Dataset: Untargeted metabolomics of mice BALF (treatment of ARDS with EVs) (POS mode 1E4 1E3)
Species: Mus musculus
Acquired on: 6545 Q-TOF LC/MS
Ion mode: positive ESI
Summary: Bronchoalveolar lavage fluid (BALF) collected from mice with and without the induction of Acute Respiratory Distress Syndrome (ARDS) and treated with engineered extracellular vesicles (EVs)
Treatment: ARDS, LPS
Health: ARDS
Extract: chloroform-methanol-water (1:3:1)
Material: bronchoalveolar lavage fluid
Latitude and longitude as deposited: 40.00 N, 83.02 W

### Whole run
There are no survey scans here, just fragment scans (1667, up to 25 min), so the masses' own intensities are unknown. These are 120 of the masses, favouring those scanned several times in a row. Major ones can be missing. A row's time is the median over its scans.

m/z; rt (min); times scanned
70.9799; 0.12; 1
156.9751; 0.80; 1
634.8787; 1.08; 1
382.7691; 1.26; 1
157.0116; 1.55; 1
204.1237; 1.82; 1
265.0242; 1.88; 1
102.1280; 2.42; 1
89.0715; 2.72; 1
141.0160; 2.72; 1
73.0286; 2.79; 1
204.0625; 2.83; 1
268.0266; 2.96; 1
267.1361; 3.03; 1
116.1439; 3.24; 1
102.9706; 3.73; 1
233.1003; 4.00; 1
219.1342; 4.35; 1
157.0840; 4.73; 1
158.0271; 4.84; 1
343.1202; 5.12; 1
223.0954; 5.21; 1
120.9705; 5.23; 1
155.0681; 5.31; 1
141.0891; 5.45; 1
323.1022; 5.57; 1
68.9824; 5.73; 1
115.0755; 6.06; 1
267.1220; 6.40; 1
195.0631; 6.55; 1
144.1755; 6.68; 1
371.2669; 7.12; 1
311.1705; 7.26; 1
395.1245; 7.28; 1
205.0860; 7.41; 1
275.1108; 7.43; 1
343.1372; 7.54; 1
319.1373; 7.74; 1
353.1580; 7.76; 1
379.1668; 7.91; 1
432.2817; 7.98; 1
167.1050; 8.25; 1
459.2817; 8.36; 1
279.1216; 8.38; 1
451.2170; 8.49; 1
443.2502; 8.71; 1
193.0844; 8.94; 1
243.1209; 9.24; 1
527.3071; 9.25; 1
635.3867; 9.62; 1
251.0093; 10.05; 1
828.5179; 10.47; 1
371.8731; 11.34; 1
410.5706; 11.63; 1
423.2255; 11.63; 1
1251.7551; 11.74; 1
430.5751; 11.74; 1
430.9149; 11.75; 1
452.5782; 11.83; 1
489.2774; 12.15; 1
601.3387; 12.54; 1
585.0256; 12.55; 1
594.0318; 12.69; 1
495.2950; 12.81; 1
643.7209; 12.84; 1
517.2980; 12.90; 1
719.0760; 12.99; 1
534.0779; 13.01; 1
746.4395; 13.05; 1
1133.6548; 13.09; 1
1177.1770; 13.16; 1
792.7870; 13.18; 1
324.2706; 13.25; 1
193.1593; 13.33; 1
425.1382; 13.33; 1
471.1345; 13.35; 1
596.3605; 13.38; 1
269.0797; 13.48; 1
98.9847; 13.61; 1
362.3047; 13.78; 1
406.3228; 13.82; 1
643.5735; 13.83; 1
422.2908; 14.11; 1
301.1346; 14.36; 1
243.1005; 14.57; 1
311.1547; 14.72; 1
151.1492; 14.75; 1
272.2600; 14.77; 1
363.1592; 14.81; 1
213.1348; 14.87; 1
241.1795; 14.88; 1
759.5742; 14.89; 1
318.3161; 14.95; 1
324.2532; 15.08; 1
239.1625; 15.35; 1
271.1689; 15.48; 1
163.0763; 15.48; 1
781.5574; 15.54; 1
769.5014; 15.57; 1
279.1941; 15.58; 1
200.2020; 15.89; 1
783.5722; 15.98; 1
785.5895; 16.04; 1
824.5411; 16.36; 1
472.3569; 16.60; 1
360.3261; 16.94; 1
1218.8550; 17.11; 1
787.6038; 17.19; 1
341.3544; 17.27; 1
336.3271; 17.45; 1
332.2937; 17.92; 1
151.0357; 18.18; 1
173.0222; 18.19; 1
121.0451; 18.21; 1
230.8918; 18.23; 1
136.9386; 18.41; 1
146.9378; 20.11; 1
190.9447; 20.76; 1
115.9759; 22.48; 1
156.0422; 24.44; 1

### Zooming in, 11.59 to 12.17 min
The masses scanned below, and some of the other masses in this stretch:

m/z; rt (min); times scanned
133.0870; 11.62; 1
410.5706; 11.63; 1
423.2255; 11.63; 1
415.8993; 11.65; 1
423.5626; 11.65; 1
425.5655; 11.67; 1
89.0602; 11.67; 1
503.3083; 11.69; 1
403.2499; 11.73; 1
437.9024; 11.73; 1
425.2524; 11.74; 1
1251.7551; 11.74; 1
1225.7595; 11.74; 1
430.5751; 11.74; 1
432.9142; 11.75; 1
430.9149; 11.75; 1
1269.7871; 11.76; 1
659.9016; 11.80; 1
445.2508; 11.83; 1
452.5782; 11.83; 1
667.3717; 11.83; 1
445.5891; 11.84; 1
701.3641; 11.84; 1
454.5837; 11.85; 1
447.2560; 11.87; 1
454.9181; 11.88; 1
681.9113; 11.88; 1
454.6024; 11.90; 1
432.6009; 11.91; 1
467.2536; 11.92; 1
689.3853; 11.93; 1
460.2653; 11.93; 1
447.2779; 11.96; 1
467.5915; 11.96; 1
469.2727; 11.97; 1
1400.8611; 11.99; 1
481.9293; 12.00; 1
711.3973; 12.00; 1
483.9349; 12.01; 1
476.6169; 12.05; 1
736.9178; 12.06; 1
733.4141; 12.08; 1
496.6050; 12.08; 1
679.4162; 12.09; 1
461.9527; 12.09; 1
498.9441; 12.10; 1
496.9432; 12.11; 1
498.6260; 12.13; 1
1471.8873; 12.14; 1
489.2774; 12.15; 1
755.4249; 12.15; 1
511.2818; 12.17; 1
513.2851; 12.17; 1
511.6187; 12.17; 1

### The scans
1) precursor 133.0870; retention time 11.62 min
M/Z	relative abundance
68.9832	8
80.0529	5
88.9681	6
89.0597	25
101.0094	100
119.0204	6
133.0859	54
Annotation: Ion formula probably C6H13O3+. A better scan would help confirm this.

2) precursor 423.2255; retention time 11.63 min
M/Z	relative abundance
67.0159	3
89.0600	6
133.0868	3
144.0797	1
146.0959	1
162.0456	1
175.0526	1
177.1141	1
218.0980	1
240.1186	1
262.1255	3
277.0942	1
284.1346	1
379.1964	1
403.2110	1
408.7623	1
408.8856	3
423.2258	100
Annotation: No confident formula. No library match.

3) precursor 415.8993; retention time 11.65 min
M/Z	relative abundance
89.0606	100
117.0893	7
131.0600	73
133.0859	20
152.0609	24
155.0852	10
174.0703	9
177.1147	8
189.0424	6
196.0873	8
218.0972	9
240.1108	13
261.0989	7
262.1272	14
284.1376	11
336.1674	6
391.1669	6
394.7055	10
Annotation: No confident formula. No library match.

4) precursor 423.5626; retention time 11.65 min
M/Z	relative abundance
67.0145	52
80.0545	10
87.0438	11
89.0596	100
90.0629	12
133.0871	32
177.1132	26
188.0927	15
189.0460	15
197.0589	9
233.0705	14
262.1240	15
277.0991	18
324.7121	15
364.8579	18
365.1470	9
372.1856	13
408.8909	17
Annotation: No confident formula. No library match.

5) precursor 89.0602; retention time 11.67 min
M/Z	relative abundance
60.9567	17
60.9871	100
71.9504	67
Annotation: Ion formula probably C4H9O2+. Much of the strong signal is not assigned to this ion.

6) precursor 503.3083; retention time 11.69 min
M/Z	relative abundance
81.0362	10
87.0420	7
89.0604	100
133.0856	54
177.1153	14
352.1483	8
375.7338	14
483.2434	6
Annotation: Likely undecaethylene glycol, OCCOCCOCCOCCOCCOCCOCCOCCOCCOCCOCCO (C22H46O12, [M+H]+). A better scan would help confirm this. Confidence 0.76.
Peak formulas, by exact mass: 89.0604 C4H9O2+ (*CCOCCO); 133.0856 C6H13O3+ (*CCOCCOCCO)
Structure candidates for C22H46O12 [M+H]+, most likely first: undecaethylene glycol, OCCOCCOCCOCCOCCOCCOCCOCCOCCOCCOCCO (0.76); not listed (0.24)

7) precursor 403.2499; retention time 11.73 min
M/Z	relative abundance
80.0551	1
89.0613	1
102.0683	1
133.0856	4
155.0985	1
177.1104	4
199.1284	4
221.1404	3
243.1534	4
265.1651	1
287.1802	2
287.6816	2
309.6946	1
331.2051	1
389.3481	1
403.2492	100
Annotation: Ion formula probably C24H35O5+. The call may need more than this one scan.

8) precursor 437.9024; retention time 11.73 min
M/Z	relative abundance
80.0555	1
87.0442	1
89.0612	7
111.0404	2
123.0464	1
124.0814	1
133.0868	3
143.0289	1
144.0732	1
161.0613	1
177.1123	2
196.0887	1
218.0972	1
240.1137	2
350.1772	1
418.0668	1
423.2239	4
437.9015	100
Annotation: No confident formula. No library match.

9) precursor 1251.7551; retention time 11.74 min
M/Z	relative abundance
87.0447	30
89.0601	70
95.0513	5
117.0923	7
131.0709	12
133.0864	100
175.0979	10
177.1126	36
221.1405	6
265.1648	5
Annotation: Ion formula probably C56H115O29+. Confidence 0.76.
Peak formulas, by exact mass: 87.0447 C4H7O2+; 89.0601 C4H9O2+; 131.0709 C6H11O3+; 133.0864 C6H13O3+; 175.0979 C8H15O4+; 177.1126 C8H17O4+; 265.1648 C12H25O6+

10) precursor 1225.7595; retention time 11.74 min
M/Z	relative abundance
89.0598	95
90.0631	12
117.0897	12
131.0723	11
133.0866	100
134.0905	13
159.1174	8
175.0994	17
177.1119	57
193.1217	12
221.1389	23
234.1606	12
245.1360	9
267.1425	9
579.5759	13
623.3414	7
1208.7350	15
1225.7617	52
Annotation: Precursor loses NH3 to 1208.7350. No confident formula. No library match.

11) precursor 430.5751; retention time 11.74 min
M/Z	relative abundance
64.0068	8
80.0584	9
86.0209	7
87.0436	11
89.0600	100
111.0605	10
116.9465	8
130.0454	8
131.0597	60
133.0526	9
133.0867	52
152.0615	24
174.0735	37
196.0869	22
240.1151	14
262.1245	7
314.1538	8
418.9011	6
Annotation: No confident formula. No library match.

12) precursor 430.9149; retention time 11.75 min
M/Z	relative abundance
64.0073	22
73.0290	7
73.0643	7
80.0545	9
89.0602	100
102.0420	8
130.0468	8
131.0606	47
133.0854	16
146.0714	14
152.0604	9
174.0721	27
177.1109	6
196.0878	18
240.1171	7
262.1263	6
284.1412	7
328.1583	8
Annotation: No confident formula. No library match.

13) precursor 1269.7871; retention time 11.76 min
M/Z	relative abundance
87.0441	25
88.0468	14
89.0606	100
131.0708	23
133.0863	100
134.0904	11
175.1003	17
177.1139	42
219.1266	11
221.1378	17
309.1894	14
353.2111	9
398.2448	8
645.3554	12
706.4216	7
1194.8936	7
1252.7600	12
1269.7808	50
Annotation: Ion formula probably C56H118NO29+. The selected precursor is its M+1 isotope peak. Confidence 0.72.

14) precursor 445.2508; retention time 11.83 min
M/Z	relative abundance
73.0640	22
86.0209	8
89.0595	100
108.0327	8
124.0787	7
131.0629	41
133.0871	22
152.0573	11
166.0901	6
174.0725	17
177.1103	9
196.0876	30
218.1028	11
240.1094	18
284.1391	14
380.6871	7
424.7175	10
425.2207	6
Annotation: No confident formula. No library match.

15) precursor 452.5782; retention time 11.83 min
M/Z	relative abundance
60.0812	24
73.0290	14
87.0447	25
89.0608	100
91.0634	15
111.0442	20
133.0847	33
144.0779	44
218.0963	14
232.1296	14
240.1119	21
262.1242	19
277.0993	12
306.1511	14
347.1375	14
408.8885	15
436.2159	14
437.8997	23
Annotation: No confident formula. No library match.

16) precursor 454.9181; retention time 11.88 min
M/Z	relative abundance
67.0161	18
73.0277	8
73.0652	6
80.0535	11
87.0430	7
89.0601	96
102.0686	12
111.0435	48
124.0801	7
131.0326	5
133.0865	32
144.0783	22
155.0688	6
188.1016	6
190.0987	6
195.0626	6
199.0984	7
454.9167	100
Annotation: No confident formula. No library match.

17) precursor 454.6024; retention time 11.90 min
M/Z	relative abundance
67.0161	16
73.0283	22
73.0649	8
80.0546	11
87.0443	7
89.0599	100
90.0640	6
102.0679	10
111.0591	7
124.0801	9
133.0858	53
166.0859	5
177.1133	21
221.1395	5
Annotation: No confident formula. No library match.

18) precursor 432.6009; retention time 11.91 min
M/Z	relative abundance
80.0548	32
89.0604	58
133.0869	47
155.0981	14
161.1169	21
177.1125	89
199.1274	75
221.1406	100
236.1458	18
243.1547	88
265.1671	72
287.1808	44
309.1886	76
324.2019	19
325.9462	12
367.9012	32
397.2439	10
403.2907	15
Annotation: No confident formula. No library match.

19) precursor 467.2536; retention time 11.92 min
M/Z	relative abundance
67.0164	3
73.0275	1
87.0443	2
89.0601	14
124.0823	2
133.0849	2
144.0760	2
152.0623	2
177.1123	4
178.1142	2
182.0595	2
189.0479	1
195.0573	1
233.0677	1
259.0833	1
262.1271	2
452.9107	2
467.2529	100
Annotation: No confident formula. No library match.

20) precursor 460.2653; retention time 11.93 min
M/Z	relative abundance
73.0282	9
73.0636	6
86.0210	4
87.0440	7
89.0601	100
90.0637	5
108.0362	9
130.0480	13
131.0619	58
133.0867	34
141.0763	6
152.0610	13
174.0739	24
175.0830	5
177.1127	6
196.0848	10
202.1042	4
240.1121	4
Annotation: No confident formula. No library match.

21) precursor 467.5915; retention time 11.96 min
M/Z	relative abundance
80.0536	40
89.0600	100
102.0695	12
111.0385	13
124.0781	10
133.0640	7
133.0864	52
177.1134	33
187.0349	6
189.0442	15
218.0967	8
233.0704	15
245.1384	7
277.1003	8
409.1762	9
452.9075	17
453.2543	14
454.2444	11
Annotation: No confident formula. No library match.

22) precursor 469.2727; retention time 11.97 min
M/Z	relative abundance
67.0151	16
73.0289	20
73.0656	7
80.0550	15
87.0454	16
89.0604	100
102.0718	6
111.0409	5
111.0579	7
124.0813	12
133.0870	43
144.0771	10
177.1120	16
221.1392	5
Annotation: No confident formula. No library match.

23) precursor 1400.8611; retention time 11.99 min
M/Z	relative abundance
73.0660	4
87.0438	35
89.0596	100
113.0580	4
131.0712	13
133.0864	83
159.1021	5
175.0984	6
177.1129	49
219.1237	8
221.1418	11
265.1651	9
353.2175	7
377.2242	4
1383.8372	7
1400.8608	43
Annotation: No confident formula. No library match.

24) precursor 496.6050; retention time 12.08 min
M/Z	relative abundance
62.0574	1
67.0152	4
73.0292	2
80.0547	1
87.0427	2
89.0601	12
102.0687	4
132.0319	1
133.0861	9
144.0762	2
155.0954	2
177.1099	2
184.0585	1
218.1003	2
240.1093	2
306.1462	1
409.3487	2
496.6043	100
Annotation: No confident formula. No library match.

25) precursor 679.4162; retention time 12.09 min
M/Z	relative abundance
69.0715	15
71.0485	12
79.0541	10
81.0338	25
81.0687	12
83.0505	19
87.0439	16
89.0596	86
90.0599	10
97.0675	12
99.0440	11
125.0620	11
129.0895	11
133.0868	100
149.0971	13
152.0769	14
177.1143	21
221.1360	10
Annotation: Tentatively HO-PEG15-OH, OCCOCCOCCOCCOCCOCCOCCOCCOCCOCCOCCOCCOCCOCCOCCO (C30H62O16, [M+H]+). Confidence 0.52.
Peak formulas, by exact mass: 71.0485 C4H7O+; 79.0541 C6H7+; 81.0338 C5H5O+; 87.0439 C4H7O2+; 89.0596 C4H9O2+; 99.0440 C5H7O2+; 133.0868 C6H13O3+; 149.0971 C10H13O+
Structure candidates for C30H62O16 [M+H]+, most likely first: HO-PEG15-OH, OCCOCCOCCOCCOCCOCCOCCOCCOCCOCCOCCOCCOCCOCCOCCO (0.52); not listed (0.48)

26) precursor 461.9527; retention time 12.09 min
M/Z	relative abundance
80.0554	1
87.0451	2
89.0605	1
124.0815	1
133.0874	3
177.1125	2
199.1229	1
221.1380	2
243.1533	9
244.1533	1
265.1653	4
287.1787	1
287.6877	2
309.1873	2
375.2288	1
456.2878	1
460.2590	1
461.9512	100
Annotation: No confident formula. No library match.

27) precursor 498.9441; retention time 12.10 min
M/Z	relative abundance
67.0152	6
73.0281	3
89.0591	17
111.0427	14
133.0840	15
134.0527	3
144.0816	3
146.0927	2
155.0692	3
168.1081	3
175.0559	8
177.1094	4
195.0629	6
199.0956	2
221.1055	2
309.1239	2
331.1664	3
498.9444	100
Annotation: No confident formula. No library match.

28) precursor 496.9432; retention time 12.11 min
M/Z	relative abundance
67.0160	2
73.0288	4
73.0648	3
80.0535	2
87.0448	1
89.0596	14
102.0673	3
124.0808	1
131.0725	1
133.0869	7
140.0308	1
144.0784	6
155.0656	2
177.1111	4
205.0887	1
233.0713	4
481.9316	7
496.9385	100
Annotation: No confident formula. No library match.

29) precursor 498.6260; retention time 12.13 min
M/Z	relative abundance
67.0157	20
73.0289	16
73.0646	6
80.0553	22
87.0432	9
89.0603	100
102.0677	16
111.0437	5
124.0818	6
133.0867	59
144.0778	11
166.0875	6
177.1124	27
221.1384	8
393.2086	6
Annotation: No confident formula. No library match.

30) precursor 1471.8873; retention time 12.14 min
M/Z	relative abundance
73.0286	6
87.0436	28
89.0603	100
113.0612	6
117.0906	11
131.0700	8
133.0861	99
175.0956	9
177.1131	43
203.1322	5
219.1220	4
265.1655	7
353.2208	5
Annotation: No confident formula. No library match.

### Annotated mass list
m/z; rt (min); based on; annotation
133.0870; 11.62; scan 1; tentatively C6H13O3+
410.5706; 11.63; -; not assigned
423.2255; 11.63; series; likely an ethoxylated polymer, in a series with steps of C2H4O
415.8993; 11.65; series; likely an ethoxylated polymer, in a series with steps of C2H4O
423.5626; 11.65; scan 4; not assigned
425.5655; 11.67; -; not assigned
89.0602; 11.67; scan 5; tentatively C4H9O2+ (the spectrum may be mixed)
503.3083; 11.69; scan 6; likely undecaethylene glycol, C22H46O12 [M+H]+, usually a lab contaminant
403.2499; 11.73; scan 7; tentatively C24H35O5+
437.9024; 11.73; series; likely an ethoxylated polymer, in a series with steps of C2H4O
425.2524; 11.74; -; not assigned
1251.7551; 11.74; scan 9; tentatively C56H115O29+
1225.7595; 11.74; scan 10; not assigned
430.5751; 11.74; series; likely an ethoxylated polymer, in a series with steps of C2H4O
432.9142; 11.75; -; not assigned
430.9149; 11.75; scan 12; not assigned
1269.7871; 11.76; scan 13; perhaps an isotope peak of C56H118NO29+
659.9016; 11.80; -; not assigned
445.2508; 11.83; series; likely an ethoxylated polymer, in a series with steps of C2H4O
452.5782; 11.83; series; likely an ethoxylated polymer, in a series with steps of C2H4O
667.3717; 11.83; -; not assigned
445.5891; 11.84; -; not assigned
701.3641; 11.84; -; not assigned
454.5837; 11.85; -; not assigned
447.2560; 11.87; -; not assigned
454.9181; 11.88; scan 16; not assigned
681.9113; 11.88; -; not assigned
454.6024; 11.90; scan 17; not assigned
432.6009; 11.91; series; likely an ethoxylated polymer, in a series with steps of C2H4O
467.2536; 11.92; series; likely an ethoxylated polymer, in a series with steps of C2H4O
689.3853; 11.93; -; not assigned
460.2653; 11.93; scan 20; not assigned
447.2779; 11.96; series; likely an ethoxylated polymer, in a series with steps of C2H4O
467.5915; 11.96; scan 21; not assigned
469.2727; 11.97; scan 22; not assigned
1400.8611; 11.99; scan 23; not assigned
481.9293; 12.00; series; likely an ethoxylated polymer, in a series with steps of C2H4O
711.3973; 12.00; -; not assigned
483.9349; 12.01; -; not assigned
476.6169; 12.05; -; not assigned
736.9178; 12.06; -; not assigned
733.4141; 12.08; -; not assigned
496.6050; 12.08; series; likely an ethoxylated polymer, in a series with steps of C2H4O
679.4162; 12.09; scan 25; tentatively HO-PEG15-OH, C30H62O16 [M+H]+, usually a lab contaminant
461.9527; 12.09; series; likely an ethoxylated polymer, in a series with steps of C2H4O
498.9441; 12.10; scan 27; not assigned
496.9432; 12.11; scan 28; not assigned
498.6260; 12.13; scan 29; not assigned
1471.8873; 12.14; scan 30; not assigned
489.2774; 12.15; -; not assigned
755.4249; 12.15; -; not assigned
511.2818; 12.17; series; likely an ethoxylated polymer, in a series with steps of C2H4O
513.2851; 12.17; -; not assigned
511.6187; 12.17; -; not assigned